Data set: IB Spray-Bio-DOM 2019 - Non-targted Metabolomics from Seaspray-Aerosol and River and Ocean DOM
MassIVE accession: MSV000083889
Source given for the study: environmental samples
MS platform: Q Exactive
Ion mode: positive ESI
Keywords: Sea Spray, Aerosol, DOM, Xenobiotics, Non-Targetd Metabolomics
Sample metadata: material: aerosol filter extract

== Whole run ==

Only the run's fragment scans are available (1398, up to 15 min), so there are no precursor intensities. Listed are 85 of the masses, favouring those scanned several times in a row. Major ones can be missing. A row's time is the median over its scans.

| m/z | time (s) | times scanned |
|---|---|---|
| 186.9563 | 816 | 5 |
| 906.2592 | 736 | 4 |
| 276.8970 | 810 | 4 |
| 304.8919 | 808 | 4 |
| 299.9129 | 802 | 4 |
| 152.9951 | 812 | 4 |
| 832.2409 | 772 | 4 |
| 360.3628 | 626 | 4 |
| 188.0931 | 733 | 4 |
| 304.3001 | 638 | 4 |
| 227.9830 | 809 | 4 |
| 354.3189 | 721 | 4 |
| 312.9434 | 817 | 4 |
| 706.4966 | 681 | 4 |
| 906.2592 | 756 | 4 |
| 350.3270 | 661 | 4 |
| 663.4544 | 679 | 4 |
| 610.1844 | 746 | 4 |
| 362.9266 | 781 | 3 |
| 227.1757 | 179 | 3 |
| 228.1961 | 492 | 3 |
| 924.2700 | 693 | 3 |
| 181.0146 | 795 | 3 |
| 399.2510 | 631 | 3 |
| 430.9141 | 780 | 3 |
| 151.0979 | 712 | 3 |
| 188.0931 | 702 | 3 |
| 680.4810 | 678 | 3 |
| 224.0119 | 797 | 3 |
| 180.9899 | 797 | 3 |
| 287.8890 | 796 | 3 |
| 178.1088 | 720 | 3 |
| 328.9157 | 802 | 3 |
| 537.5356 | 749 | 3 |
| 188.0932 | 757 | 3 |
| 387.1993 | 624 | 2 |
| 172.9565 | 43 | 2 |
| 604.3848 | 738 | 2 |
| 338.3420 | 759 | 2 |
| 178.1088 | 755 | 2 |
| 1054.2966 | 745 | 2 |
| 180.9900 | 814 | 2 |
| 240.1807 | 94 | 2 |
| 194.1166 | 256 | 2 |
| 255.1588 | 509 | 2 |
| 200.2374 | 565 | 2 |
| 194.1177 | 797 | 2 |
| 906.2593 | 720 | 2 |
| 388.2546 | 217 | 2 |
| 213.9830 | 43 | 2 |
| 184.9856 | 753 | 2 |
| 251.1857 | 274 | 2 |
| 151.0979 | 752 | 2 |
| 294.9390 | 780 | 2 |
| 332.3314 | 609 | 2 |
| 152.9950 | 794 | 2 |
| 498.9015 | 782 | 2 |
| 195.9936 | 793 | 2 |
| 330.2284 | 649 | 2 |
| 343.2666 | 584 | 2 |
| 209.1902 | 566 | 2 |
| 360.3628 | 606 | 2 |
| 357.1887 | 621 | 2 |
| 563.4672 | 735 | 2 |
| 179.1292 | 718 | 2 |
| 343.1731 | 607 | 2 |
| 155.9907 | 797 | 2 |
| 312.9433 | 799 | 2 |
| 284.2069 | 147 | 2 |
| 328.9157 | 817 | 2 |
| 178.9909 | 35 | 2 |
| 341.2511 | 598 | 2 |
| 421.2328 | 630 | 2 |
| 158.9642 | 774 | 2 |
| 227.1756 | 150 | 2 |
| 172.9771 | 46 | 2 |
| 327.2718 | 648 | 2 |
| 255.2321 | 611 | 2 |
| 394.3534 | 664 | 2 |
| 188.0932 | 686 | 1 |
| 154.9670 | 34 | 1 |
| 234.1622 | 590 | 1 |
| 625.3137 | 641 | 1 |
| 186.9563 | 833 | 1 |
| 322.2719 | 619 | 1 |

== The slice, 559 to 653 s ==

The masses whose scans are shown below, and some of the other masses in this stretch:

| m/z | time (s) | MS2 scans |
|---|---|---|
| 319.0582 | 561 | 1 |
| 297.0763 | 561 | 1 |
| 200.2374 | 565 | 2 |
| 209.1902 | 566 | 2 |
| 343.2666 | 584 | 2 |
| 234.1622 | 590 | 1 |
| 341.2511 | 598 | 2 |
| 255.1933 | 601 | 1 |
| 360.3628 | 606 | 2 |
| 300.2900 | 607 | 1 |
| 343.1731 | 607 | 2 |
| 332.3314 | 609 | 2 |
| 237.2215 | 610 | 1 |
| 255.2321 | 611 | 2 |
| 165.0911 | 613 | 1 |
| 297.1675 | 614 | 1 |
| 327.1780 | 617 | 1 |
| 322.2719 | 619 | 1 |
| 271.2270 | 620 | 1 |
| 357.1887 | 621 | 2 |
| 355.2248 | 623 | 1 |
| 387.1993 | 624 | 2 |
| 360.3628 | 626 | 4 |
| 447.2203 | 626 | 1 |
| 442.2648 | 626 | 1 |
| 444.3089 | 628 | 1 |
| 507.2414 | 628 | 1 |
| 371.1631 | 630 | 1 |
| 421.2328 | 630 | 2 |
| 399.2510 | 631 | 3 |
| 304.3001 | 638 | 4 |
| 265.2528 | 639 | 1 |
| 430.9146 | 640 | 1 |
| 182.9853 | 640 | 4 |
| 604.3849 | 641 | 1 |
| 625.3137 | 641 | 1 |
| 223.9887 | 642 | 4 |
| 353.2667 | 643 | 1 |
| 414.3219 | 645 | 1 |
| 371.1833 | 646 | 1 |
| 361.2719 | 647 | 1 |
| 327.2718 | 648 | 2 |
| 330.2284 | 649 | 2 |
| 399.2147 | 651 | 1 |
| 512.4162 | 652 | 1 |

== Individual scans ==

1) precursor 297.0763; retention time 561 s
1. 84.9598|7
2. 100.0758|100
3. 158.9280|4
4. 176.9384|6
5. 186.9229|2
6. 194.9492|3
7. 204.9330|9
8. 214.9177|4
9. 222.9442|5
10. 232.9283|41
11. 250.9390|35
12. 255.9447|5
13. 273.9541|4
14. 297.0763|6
Likely formula C10H20N2O2S3 ([M+H]+, ion C10H21N2O2S3+). This ion alone may not settle the call.
Fragment ions: 297.0763 C10H21N2O2S3+ precursor; 100.0758 C5H10NO+

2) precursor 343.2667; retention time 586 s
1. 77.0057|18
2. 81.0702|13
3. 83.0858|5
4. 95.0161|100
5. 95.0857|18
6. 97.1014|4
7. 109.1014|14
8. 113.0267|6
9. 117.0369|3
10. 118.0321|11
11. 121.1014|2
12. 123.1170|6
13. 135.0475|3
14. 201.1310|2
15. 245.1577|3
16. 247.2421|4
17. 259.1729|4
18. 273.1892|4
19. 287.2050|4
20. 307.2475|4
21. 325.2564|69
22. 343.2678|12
Likely formula C20H38O2S ([M+H]+, ion C20H39O2S+).
Candidates for C20H38O2S [M+H]+, with the chance of each: CCCCCC=CCC=CCCCCCCCCS(=O)CCO (in silico): 18%; not listed: 82%
Fragment ions: 343.2678 C20H39O2S+ precursor; 325.2564 C20H37OS+ (H2O lost); 273.1892 C15H29O2S+ (C5H10 lost); 123.1170 C9H15+; 109.1014 C8H13+; 97.1014 C7H13+; 95.0857 C7H11+; 95.0161 C2H7O2S+; 83.0858 C6H11+; 81.0702 C6H9+; 77.0057 C2H5OS+

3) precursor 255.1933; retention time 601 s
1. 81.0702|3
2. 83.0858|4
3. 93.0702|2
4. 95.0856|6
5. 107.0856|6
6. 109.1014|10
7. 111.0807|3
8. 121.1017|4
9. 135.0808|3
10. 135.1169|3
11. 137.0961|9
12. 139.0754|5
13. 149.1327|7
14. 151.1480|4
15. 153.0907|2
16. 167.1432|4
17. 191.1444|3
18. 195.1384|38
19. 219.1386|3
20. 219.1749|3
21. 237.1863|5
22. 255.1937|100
Unknown.

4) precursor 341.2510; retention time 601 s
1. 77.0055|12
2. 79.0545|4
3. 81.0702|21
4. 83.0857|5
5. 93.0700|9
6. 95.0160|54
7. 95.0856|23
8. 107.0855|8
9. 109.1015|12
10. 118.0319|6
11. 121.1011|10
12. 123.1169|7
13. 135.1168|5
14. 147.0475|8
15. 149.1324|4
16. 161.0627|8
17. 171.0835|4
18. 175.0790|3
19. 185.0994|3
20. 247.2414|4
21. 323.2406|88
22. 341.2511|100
Formula candidates: C20H37O2S+, score 0.63. Under C20H37O2S+: assigned ions: 323.2406 C20H35OS+, 171.0835 C9H15OS+, 161.0627 C7H13O2S+, 149.1324 C11H17+, 147.0475 C6H11O2S+, 135.1168 C10H15+, 123.1169 C9H15+, 121.1011 C9H13+, 109.1015 C8H13+, 107.0855 C8H11+, 95.0856 C7H11+, 95.0160 C2H7O2S+, 93.0700 C7H9+, 83.0857 C6H11+, 81.0702 C6H9+, 79.0545 C6H7+, 77.0055 C2H5OS+. Losses from the precursor: H2O to 323.2406.

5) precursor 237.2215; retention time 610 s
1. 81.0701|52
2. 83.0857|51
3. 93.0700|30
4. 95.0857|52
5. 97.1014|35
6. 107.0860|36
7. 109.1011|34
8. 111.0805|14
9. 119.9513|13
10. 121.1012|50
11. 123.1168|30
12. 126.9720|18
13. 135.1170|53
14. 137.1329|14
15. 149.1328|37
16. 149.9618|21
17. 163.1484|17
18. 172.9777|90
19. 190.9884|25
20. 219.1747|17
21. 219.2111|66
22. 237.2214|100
The ion is C16H29O+.
Fragment ions: 237.2214 C16H29O+ precursor; 219.2111 C16H27+ (H2O lost); 163.1484 C12H19+ (C4H10O lost); 149.1328 C11H17+ (C5H12O lost); 137.1329 C10H17+; 135.1170 C10H15+; 123.1168 C9H15+; 121.1012 C9H13+; 111.0805 C7H11O+; 109.1011 C8H13+; 107.0860 C8H11+; 97.1014 C7H13+; 95.0857 C7H11+; 93.0700 C7H9+; 83.0857 C6H11+; 81.0701 C6H9+

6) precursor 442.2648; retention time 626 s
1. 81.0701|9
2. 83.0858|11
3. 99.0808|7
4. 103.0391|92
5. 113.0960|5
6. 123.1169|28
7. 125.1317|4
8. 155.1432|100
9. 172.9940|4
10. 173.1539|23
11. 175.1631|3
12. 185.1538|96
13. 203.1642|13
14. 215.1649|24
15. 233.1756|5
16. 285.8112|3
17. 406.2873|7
Likely formula C19H36O10 ([M+NH4]+, ion C19H40NO10+).
Fragment ions: 233.1756 C12H25O4+; 215.1649 C12H23O3+; 203.1642 C11H23O3+; 185.1538 C11H21O2+; 173.1539 C10H21O2+; 155.1432 C10H19O+; 123.1169 C9H15+; 113.0960 C7H13O+; 103.0391 C4H7O3+; 99.0808 C6H11O+; 83.0858 C6H11+; 81.0701 C6H9+

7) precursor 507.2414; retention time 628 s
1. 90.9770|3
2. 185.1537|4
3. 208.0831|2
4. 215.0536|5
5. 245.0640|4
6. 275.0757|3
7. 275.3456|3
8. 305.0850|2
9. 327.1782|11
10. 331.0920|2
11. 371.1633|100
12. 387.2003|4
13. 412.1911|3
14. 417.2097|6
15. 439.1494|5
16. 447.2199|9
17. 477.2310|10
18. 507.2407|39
Losses from the precursor: CH2O to 477.2310, C6H12O6 to 327.1782.

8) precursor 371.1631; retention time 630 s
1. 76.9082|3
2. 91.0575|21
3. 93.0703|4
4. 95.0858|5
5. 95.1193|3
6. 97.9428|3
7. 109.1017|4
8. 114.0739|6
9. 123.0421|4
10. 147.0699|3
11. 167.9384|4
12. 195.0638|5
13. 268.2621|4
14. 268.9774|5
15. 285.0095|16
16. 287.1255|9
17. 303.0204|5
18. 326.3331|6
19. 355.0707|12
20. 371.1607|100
Not annotated.

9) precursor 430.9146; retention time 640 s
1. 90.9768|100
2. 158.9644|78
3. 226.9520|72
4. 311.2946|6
Likely salt cluster ion.

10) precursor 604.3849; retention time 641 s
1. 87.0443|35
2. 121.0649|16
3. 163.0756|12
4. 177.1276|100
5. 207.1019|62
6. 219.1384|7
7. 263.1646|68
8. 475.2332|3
[M+NH4]+ of C34H50O8, probably Cc1cc(CCC(=O)OCCOCCOCCOC(=O)CCc2cc(C)c(O)c(C(C)(C)C)c2)cc(C(C)(C)C)c1O. Likely class: Benzene and substituted derivatives.
Candidates for C34H50O8 [M+NH4]+, with the chance of each: Cc1cc(CCC(=O)OCCOCCOCCOC(=O)CCc2cc(C)c(O)c(C(C)(C)C)c2)cc(C(C)(C)C)c1O: 85%; not listed: 15%
Fragment ions: 263.1646 C16H23O3+ (piece *CCOC(=O)CCc1cc(C)c(O)c(C(C)(C)C)c1); 219.1384 C14H19O2+ (piece *C(=O)CCc1cc(C)c(O)c(C(C)(C)C)c1); 207.1019 C12H15O3+; 177.1276 C12H17O+ (piece *Cc1cc(C)c(O)c(C(C)(C)C)c1); 163.0756 C10H11O2+; 121.0649 C8H9O+; 87.0443 C4H7O2+

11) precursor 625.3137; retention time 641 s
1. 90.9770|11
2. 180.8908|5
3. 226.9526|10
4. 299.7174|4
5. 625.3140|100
Elutes with scan 10, and together they fit one molecule, C34H50O8, as [M+NH4]+ there and [M+K]+ here. The ion is then C34H50KO8+.

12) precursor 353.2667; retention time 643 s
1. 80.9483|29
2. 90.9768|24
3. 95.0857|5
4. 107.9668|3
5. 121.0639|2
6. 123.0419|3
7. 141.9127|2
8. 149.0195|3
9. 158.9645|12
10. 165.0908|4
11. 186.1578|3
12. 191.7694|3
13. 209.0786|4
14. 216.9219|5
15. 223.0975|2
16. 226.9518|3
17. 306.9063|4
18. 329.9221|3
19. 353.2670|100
Ion formula probably C19H38NaO4+. This scan alone may not settle the call.

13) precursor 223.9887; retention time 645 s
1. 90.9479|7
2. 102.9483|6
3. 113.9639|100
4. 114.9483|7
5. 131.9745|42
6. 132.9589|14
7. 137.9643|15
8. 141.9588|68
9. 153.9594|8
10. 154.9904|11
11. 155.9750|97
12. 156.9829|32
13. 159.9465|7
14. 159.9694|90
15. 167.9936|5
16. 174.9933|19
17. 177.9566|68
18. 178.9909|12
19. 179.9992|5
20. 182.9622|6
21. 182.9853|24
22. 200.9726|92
Likely inorganic or metal-containing ion.

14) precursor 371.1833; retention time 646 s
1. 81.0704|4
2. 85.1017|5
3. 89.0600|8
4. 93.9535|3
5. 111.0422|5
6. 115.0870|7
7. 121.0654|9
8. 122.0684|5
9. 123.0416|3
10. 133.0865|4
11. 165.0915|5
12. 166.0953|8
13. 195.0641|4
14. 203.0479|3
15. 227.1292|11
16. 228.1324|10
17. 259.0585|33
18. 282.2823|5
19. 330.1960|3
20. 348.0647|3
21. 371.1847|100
Ion formula probably C20H28NaO5+.
Fragment ions: 371.1847 C20H28NaO5+ precursor; 259.0585 C12H12NaO5+; 227.1292 C12H19O4+; 195.0641 C8H12NaO4+; 165.0915 C10H13O2+; 123.0416 C5H8NaO2+; 121.0654 C8H9O+; 111.0422 C4H8NaO2+; 85.1017 C6H13+; 81.0704 C6H9+

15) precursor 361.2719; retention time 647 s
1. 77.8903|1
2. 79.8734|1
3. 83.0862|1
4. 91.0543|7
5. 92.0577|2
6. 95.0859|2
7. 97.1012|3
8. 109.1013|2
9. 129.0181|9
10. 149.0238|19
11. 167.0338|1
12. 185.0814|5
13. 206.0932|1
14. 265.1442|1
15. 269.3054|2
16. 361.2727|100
The ion is C21H38NaO3+. This ion alone may not settle the call.

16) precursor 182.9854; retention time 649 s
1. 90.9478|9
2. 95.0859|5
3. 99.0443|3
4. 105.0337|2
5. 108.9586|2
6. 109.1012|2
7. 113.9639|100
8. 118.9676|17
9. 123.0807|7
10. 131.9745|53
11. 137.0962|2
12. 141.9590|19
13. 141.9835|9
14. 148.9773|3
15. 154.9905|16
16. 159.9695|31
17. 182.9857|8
Likely inorganic or metal-containing ion. This scan alone may not settle the call.

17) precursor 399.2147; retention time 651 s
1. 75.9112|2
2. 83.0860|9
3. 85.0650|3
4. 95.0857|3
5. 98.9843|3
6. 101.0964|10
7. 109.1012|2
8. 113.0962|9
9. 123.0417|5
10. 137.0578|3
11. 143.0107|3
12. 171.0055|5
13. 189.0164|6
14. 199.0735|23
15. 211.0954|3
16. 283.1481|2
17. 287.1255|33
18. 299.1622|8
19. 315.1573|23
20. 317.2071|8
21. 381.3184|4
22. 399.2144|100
Ion formula probably C22H32NaO5+. This ion alone may not settle the call.
Fragment ions: 399.2144 C22H32NaO5+ precursor; 315.1573 C17H24NaO4+ (C5H8O lost); 299.1622 C17H24NaO3+; 287.1255 C15H20NaO4+; 211.0954 C9H16NaO4+; 199.0735 C11H12NaO2+; 189.0164 C8H6NaO4+; 143.0107 C7H4NaO2+; 137.0578 C6H10NaO2+; 123.0417 C5H8NaO2+; 113.0962 C7H13O+; 109.1012 C8H13+; 101.0964 C6H13O+; 95.0857 C7H11+; 85.0650 C5H9O+; 83.0860 C6H11+

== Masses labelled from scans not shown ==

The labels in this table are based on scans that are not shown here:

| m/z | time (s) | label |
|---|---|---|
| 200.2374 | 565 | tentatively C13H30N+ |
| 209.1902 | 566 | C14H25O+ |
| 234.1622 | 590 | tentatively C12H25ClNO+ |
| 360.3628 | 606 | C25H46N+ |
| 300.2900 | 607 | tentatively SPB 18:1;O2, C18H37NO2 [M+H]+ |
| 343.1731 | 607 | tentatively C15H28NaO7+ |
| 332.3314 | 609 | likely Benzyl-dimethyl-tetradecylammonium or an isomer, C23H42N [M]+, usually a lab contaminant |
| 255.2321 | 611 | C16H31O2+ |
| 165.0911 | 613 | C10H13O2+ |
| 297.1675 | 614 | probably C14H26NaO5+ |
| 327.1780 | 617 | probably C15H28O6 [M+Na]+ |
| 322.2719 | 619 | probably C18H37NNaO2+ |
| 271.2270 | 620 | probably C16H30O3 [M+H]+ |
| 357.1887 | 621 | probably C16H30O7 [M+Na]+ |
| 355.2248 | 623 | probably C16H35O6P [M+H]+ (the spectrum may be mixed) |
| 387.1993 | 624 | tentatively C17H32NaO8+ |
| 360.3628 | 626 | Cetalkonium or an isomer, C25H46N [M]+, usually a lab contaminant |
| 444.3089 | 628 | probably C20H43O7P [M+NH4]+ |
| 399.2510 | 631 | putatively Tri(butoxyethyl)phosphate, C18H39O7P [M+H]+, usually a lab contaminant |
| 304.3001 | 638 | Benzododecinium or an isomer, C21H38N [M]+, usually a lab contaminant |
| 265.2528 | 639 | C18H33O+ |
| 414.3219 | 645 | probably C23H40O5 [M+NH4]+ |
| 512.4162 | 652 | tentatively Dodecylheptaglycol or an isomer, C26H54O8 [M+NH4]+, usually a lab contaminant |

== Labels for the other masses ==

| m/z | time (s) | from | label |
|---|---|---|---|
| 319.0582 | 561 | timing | probably [M+Na]+ of the molecule that gives 297.0763 (C10H20N2O2S3) |
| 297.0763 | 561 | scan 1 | probably C10H20N2O2S3 [M+H]+ |
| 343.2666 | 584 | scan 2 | probably C20H38O2S [M+H]+ |
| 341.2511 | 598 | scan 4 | unlabelled |
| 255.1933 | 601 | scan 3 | unlabelled |
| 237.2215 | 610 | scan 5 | C16H29O+ |
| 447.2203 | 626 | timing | probably [M+Na]+ of the molecule that gives 442.2648 (C19H36O10) |
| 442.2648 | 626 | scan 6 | probably C19H36O10 [M+NH4]+ |
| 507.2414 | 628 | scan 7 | unlabelled |
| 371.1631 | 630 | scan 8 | unlabelled |
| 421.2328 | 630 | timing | probably [M+Na]+ of the molecule that gives 399.2510 (putatively Tri(butoxyethyl)phosphate), usually a lab contaminant |
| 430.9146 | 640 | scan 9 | probably a salt cluster ion |
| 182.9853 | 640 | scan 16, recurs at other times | probably an inorganic or metal-containing ion (perhaps background, or a peak's tail) |
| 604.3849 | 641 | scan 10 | likely Cc1cc(CCC(=O)OCCOCCOCCOC(=O)CCc2cc(C)c(O)c(C(C)(C)C)c2)cc(C(C)(C)C)c1O, C34H50O8 [M+NH4]+, usually a lab contaminant |
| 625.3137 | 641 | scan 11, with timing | probably [M+K]+ of the molecule that gives 604.3849 (C34H50O8), usually a lab contaminant |
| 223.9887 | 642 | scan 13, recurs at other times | probably an inorganic or metal-containing ion (perhaps background, or a peak's tail) |
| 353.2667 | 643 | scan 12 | tentatively C19H38NaO4+ |
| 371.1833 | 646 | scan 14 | tentatively C20H28NaO5+ |
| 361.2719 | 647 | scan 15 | probably C21H38NaO3+ |
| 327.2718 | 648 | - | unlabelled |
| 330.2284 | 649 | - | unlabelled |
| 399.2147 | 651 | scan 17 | tentatively C22H32NaO5+ |

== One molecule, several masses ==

- At 561 s, 2 masses probably come from one molecule, C10H20N2O2S3: 297.0763 [M+H]+ and 319.0582 [M+Na]+.
- At 626 s, 2 masses probably come from one molecule, C19H36O10: 442.2648 [M+NH4]+ and 447.2203 [M+Na]+.
- At 631 s, 2 masses probably come from one molecule, putatively Tri(butoxyethyl)phosphate (C18H39O7P), usually a lab contaminant: 399.2510 [M+H]+ and 421.2328 [M+Na]+.
- At 641 s, 2 masses probably come from one molecule, likely Cc1cc(CCC(=O)OCCOCCOCCOC(=O)CCc2cc(C)c(O)c(C(C)(C)C)c2)cc(C(C)(C)C)c1O (C34H50O8), usually a lab contaminant: 604.3849 [M+NH4]+ and 625.3137 [M+K]+.